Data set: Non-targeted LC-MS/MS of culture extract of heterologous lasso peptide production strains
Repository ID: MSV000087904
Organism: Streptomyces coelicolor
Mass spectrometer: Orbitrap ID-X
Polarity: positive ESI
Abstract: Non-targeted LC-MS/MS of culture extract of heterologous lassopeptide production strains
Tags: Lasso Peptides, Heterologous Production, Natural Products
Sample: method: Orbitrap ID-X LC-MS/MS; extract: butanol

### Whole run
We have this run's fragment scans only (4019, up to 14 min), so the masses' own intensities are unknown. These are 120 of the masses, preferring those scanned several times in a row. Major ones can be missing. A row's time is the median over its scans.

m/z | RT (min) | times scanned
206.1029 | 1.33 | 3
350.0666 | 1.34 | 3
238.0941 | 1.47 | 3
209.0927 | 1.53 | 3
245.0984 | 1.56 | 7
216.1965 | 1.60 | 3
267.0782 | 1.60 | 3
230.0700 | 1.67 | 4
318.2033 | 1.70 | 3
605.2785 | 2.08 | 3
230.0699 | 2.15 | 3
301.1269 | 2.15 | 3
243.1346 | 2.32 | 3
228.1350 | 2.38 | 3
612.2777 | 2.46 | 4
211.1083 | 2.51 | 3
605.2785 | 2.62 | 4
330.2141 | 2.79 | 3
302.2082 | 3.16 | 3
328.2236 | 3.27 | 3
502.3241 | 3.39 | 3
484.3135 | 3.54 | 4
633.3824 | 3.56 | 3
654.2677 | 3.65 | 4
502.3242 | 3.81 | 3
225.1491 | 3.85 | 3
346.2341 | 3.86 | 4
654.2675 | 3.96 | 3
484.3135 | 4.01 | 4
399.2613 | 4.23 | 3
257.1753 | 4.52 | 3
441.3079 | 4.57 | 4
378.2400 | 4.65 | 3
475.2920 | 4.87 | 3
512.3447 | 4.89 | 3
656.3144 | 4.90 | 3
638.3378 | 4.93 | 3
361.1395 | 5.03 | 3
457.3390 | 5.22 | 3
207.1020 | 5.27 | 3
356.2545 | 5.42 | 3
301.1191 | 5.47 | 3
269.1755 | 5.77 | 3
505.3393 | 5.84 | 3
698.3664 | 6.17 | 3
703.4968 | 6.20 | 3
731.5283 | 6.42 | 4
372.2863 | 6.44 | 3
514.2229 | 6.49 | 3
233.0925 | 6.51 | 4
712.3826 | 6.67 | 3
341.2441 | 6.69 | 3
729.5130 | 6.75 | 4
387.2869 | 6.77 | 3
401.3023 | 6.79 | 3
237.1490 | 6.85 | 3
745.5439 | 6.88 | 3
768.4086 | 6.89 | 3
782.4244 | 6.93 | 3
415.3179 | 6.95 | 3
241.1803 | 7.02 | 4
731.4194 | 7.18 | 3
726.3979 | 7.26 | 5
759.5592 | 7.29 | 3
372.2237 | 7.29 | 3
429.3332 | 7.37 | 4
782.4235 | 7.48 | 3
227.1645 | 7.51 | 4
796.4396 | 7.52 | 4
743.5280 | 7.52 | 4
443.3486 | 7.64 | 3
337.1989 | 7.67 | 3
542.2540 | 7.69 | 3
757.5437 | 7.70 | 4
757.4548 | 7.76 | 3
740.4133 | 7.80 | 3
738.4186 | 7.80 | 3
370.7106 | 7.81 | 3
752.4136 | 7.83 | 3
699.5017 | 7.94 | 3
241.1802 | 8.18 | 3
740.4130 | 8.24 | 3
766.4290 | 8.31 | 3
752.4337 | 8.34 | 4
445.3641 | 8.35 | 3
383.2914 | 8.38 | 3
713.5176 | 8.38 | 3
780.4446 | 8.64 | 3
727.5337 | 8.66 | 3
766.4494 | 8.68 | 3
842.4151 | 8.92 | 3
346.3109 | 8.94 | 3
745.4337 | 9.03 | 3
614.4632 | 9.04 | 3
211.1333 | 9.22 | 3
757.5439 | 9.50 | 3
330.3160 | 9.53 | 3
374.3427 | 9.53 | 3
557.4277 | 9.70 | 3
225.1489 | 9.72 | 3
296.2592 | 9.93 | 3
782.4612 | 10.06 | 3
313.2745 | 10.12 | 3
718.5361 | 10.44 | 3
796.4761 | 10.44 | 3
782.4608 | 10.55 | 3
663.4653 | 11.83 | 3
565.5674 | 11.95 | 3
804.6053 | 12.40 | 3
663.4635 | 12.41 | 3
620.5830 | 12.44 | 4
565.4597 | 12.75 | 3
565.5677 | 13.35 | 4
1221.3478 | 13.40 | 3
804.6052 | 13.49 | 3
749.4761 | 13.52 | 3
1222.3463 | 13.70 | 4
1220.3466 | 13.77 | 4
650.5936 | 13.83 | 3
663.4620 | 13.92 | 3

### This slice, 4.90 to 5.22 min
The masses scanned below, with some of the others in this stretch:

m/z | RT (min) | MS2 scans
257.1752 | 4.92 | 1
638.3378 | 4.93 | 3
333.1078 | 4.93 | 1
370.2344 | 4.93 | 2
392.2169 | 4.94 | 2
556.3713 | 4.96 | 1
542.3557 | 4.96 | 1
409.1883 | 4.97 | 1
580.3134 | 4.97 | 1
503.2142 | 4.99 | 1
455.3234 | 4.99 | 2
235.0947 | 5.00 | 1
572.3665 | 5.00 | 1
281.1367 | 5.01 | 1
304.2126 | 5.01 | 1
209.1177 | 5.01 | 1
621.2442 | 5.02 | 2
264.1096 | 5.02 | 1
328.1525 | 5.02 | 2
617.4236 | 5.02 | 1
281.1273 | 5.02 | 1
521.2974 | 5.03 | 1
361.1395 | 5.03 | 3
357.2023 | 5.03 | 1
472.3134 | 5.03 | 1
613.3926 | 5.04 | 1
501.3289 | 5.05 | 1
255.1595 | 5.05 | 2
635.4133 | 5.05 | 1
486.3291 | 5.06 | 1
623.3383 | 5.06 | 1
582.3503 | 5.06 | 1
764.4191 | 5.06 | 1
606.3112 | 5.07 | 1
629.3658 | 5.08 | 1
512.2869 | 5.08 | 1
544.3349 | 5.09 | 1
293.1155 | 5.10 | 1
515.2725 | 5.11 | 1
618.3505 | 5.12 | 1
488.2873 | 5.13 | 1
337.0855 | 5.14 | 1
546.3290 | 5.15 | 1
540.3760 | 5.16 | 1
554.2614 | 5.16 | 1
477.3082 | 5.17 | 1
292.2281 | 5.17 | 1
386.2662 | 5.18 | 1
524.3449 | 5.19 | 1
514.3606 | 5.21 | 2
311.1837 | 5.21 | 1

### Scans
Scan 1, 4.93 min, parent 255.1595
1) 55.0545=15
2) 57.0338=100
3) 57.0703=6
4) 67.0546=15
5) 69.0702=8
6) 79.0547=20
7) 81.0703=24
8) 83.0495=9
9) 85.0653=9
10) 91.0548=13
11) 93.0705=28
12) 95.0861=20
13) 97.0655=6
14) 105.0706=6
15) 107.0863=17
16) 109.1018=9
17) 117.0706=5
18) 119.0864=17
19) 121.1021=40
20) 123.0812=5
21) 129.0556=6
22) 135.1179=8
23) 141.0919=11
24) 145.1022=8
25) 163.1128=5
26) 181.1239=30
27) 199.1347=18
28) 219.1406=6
Assigned product ions: 121.1021 C9H13+, 57.0338 C3H5O+. Ion formula C14H23O4+; adduct and structure open.

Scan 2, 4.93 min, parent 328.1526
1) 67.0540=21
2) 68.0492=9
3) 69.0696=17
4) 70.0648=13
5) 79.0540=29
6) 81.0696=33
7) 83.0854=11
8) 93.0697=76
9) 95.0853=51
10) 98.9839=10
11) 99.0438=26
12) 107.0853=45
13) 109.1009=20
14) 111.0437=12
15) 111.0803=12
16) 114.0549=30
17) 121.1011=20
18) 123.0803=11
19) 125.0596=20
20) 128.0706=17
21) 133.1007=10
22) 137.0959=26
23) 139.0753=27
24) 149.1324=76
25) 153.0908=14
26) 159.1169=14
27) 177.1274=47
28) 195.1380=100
Fragment formulas: 177.1274 C12H17O+, 149.1324 C11H17+, 107.0853 C8H11+, 95.0853 C7H11+, 93.0697 C7H9+, 81.0696 C6H9+. Ion formula probably C12H27NO7P+.

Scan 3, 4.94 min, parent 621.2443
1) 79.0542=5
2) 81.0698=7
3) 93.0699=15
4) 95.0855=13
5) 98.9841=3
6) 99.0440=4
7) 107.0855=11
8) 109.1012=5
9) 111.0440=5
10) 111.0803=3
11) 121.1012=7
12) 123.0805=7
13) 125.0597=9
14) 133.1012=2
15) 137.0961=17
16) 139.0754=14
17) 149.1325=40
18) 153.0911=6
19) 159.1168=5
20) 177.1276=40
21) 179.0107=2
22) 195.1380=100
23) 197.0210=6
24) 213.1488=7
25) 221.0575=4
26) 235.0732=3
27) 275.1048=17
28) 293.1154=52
Small ions: 149.1325 C11H17+, 137.0961 C9H13O+, 107.0855 C8H11+, 95.0855 C7H11+, 93.0699 C7H9+.

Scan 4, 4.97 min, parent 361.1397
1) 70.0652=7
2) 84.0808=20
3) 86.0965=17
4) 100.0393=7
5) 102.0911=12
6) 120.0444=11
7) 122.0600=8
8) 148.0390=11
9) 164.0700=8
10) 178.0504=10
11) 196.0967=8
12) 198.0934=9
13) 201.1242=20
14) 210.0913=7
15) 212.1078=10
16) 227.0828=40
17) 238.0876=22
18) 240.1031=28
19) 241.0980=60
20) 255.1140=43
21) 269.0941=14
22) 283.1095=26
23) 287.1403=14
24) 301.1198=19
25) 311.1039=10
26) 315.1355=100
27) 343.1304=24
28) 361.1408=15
Fragments: 315.1355 C17H19N2O4+, 255.1140 C15H15N2O2+, 241.0980 C14H13N2O2+, 240.1031 C15H14NO2+. C18H21N2O6+; most likely C18H20N2O6 as [M+H]+. No structure assigned.

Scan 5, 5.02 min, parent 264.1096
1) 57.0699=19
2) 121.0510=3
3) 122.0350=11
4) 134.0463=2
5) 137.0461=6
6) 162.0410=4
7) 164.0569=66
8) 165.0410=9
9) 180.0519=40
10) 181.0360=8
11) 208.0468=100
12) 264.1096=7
Assigned ions: 208.0468 C7H6N5O3+, 180.0519 C6H6N5O2+, 165.0410 C6H5N4O2+, 164.0569 C6H6N5O+, 122.0350 C5H4N3O+, 57.0699 C4H9+. C11H14N5O3+; most likely C11H13N5O3 as [M+H]+. No structure assigned.

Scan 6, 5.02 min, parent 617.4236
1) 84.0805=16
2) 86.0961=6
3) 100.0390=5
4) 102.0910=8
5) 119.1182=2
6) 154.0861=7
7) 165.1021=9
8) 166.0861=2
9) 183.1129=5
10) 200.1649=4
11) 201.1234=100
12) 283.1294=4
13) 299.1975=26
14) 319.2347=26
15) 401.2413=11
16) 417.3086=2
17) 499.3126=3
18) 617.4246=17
Assigned product ions: 319.2347 C14H31N4O4+, 201.1234 C9H17N2O3+, 165.1021 C9H13N2O+, 154.0861 C8H12NO2+, 102.0910 C5H12NO+, 84.0805 C5H10N+. Tentatively CCCCCC(=O)N(O)CCCCCNC(=O)CCC(=O)N(O)CCCCCNC(=O)CCC(=O)N(O)CCCCCN or a related isomer (C29H56N6O8, [M+H]+).
Ranked candidates for C29H56N6O8 [M+H]+: 0.18 CCCCCC(=O)N(O)CCCCCNC(=O)CCC(=O)N(O)CCCCCNC(=O)CCC(=O)N(O)CCCCCN; 0.82 something else

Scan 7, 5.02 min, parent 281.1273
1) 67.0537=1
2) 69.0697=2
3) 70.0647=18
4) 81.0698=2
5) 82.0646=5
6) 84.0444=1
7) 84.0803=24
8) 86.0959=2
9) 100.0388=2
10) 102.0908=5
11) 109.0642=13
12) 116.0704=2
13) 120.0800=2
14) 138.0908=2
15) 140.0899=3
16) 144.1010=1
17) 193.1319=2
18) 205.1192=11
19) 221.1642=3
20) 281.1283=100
Small ions: 100.0388 C4H6NO2+, 84.0803 C5H10N+, 82.0646 C5H8N+, 70.0647 C4H8N+, 69.0697 C5H9+. Commonly read as 84.0803 (lysine or pipecolate immonium), 70.0647 (proline immonium), though other structures fit.

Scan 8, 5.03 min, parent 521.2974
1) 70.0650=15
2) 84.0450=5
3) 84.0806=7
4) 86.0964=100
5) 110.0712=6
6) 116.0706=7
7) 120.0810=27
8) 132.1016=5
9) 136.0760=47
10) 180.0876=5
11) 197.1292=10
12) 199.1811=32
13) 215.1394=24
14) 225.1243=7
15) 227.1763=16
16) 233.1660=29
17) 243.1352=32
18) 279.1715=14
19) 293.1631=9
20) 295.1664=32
Assigned product ions: 295.1664 C15H23N2O4+, 199.1811 C11H23N2O+, 136.0760 C8H10NO+, 86.0964 C5H12N+. C26H41N4O7+; most likely C26H40N4O7 as [M+H]+. No structure assigned.

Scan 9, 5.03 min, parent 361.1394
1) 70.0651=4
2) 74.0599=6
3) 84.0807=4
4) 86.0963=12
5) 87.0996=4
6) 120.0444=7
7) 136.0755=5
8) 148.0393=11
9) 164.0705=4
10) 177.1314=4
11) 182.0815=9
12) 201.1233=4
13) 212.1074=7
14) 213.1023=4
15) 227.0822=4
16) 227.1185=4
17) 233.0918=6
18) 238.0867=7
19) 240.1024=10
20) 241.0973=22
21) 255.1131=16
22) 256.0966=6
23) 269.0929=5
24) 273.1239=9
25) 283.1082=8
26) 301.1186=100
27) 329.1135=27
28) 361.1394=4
Neutral losses: CH4O to 329.1135, C2H4O2 to 301.1186. Peaks explained: 329.1135 C17H17N2O5+, 301.1186 C16H17N2O4+, 255.1131 C15H15N2O2+, 241.0973 C14H13N2O2+. C18H21N2O6+; most likely C18H20N2O6 as [M+H]+. No structure assigned.

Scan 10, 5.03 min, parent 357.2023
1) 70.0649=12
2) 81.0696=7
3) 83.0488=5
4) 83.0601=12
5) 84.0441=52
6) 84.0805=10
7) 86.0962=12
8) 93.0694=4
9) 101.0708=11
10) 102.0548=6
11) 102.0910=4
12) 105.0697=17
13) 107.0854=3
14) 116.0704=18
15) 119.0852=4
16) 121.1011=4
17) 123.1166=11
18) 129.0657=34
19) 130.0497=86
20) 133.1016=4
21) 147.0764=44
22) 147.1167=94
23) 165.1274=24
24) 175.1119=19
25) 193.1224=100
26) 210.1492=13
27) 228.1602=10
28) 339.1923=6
Neutral losses: C5H7NO3 to 228.1602. Assigned product ions: 193.1224 C12H17O2+, 147.1167 C11H15+, 130.0497 C5H8NO3+, 84.0441 C4H6NO+. Ion formula probably C17H29N2O6+.

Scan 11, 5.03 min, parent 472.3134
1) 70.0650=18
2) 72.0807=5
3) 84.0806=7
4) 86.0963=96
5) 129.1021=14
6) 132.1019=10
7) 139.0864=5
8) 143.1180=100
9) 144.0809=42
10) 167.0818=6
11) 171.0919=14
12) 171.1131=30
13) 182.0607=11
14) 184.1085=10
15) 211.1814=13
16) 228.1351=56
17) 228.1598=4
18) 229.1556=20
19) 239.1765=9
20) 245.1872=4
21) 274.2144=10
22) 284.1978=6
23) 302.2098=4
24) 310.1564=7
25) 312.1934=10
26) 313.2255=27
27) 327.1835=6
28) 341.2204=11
Assigned ions: 228.1351 C10H18N3O3+, 143.1180 C7H15N2O+, 86.0963 C5H12N+. C22H42N5O6+; most likely C22H41N5O6 as [M+H]+. No structure assigned.

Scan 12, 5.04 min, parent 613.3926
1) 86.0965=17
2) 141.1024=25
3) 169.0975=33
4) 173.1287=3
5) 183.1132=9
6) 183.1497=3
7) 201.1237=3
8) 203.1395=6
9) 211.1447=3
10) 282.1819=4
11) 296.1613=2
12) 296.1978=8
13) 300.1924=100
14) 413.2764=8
Fragments: 300.1924 C14H26N3O4+, 296.1978 C15H26N3O3+, 183.1132 C9H15N2O2+, 169.0975 C8H13N2O2+, 141.1024 C7H13N2O+, 86.0965 C5H12N+. Ion formula probably C29H53N6O8+.

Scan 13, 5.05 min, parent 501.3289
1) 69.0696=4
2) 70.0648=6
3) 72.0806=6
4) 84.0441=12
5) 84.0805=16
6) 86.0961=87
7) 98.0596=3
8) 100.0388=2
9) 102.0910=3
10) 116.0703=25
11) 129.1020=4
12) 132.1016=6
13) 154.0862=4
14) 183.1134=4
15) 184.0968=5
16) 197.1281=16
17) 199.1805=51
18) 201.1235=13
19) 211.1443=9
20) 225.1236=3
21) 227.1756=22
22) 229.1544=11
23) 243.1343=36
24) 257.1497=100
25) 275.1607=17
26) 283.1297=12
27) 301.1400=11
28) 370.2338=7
Fragment formulas: 257.1497 C12H21N2O4+, 243.1343 C11H19N2O4+, 199.1805 C11H23N2O+, 86.0961 C5H12N+. Ion formula probably C24H45N4O7+.

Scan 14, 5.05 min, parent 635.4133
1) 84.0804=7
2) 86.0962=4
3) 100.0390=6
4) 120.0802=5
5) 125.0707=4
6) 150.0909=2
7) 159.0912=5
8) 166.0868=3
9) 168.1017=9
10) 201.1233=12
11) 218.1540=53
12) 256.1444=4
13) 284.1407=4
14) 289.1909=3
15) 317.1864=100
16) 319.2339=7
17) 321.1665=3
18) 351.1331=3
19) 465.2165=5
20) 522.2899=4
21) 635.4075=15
Small ions: 100.0390 C4H6NO2+, 84.0804 C5H10N+. Formula candidates: C31H59N2O11+ 0.26.

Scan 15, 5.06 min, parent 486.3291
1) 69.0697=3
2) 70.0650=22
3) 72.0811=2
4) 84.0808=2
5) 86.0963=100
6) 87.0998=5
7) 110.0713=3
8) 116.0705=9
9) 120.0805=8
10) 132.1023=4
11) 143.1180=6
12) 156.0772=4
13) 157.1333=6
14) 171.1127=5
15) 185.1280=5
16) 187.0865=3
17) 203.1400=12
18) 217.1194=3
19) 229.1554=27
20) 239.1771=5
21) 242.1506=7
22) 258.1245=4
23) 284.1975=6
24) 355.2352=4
Assigned ions: 229.1554 C11H21N2O3+, 86.0963 C5H12N+. C23H44N5O6+; most likely C23H43N5O6 as [M+H]+. No structure assigned.

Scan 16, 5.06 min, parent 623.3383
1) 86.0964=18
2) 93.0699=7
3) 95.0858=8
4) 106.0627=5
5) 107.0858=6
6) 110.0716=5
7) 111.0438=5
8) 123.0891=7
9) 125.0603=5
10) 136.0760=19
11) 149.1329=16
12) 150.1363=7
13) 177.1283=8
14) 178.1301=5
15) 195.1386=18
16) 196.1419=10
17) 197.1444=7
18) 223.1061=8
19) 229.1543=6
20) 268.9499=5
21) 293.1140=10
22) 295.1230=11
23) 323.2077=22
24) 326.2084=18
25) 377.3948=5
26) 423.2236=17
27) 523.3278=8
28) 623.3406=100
Assigned product ions: 423.2236 C20H31N4O6+, 195.1386 C12H19O2+, 136.0760 C8H10NO+, 86.0964 C5H12N+. Ion formula probably C27H48N6NaO9+.

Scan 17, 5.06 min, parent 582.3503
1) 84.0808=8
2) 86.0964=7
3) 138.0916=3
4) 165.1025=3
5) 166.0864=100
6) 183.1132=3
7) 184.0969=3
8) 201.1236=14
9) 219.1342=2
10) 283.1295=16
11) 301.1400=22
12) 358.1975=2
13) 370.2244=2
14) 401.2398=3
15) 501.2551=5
Peaks explained: 301.1400 C13H21N2O6+, 283.1295 C13H19N2O5+, 201.1236 C9H17N2O3+, 166.0864 C9H12NO2+, 86.0964 C5H12N+, 84.0808 C5H10N+. Ion formula probably C28H48N5O8+.

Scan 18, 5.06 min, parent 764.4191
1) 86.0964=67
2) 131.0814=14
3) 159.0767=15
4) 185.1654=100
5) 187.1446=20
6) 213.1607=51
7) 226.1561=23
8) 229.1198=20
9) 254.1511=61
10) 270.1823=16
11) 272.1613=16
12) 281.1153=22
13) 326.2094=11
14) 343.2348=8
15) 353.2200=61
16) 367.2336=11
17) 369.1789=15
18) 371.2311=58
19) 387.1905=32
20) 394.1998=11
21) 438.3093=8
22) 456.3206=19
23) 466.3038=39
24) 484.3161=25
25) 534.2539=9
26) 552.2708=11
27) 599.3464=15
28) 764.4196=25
Small ions: 159.0767 C6H11N2O3+, 131.0814 C5H11N2O2+, 86.0964 C5H12N+. Commonly read as 86.0964 (leucine or isoleucine immonium), though other structures fit.

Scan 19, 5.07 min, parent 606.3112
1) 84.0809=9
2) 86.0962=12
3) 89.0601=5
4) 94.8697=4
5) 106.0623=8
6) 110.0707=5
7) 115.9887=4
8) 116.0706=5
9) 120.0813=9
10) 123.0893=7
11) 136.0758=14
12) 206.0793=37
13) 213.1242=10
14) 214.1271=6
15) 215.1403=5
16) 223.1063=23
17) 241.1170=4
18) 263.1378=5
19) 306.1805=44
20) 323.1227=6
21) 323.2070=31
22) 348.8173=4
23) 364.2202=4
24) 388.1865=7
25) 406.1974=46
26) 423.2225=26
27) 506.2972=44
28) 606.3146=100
Small ions: 136.0758 C8H10NO+, 120.0813 C8H10N+, 89.0601 C4H9O2+, 86.0962 C5H12N+, 84.0809 C5H10N+. Commonly read as 136.0758 (tyrosine immonium), 120.0813 (phenylalanine immonium), 86.0962 (leucine or isoleucine immonium), though other structures fit.

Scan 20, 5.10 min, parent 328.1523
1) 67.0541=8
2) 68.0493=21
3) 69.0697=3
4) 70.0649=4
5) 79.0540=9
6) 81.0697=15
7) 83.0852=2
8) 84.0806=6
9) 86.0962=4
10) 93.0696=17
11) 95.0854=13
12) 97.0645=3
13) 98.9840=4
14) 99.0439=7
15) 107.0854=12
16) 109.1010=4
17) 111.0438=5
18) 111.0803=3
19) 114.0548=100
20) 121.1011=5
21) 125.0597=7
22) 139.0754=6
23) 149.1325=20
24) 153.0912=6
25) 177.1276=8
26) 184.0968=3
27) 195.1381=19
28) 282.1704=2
Fragments: 149.1325 C11H17+, 95.0854 C7H11+, 93.0696 C7H9+, 81.0697 C6H9+. Ion formula probably C12H27NO7P+.

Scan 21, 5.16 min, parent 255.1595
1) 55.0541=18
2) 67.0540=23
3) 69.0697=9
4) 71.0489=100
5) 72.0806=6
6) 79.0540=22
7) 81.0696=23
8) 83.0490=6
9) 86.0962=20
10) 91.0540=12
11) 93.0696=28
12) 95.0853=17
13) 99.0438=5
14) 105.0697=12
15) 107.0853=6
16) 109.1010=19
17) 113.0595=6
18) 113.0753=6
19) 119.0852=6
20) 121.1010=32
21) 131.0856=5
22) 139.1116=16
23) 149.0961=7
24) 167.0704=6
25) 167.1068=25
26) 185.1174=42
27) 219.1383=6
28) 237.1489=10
Assigned ions: 185.1174 C10H17O3+, 121.1010 C9H13+, 71.0489 C4H7O+. Level 4: C14H23O4+.

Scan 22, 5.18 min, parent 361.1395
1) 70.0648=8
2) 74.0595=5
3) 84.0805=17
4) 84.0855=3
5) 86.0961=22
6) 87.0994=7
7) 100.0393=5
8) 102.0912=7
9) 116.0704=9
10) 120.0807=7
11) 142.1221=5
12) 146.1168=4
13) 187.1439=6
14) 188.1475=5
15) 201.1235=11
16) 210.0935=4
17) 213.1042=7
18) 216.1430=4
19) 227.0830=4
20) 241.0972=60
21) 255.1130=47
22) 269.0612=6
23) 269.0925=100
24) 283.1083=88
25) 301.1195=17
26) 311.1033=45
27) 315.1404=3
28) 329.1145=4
C18H21N2O6+; most likely C18H20N2O6 as [M+H]+. No structure assigned.

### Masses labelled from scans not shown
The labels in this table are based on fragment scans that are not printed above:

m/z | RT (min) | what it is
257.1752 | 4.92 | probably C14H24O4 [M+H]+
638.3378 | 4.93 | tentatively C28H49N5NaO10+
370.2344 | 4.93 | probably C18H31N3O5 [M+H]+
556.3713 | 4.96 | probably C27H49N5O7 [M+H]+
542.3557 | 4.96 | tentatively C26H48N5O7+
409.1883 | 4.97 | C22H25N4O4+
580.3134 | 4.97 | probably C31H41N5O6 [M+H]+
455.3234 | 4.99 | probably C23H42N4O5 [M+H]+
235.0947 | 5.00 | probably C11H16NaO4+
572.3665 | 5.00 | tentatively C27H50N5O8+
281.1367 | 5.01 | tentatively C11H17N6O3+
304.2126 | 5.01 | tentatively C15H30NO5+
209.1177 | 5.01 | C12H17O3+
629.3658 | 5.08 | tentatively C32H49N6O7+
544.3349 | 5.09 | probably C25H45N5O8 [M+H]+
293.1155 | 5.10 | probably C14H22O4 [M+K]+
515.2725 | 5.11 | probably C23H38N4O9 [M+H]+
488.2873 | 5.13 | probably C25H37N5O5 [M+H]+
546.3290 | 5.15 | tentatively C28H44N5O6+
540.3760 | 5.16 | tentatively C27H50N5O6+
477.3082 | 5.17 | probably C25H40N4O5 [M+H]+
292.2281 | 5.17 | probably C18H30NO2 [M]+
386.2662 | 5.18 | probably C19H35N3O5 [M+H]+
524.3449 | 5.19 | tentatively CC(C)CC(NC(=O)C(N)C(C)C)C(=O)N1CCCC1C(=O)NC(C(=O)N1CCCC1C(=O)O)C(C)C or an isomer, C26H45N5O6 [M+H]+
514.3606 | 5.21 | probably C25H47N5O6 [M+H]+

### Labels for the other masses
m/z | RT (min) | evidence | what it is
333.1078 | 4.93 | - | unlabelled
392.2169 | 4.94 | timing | probably [M+Na]+ of the molecule that gives 370.2344 (C18H31N3O5)
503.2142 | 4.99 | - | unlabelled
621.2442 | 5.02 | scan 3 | unlabelled
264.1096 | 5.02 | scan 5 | probably C11H13N5O3 [M+H]+
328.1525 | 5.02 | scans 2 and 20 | tentatively C12H27NO7P+
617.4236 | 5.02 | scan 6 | tentatively CCCCCC(=O)N(O)CCCCCNC(=O)CCC(=O)N(O)CCCCCNC(=O)CCC(=O)N(O)CCCCCN or an isomer, C29H56N6O8 [M+H]+
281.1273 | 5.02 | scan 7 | unlabelled
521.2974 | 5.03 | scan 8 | probably C26H40N4O7 [M+H]+
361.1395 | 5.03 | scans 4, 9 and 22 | probably C18H20N2O6 [M+H]+
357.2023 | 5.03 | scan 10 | tentatively C17H29N2O6+
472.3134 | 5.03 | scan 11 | probably C22H41N5O6 [M+H]+
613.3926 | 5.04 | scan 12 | tentatively C29H53N6O8+
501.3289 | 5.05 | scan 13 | tentatively C24H45N4O7+
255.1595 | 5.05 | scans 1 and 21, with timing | probably [M+H]+ of the molecule that gives 293.1155 (C14H22O4)
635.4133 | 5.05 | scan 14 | unlabelled
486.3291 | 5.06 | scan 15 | probably C23H43N5O6 [M+H]+
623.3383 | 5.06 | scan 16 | tentatively C27H48N6NaO9+
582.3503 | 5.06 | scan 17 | tentatively C28H48N5O8+
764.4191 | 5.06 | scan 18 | unlabelled
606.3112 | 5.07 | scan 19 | unlabelled
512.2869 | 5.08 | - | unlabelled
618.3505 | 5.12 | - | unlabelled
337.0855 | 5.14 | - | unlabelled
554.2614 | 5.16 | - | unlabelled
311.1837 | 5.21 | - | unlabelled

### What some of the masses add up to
- At 4.93 min, 2 masses probably come from one molecule, C18H31N3O5: 370.2344 [M+H]+ and 392.2169 [M+Na]+.
- At 5.10 min, 2 masses probably come from one molecule, C14H22O4: 293.1155 [M+K]+ and 255.1595 [M+H]+.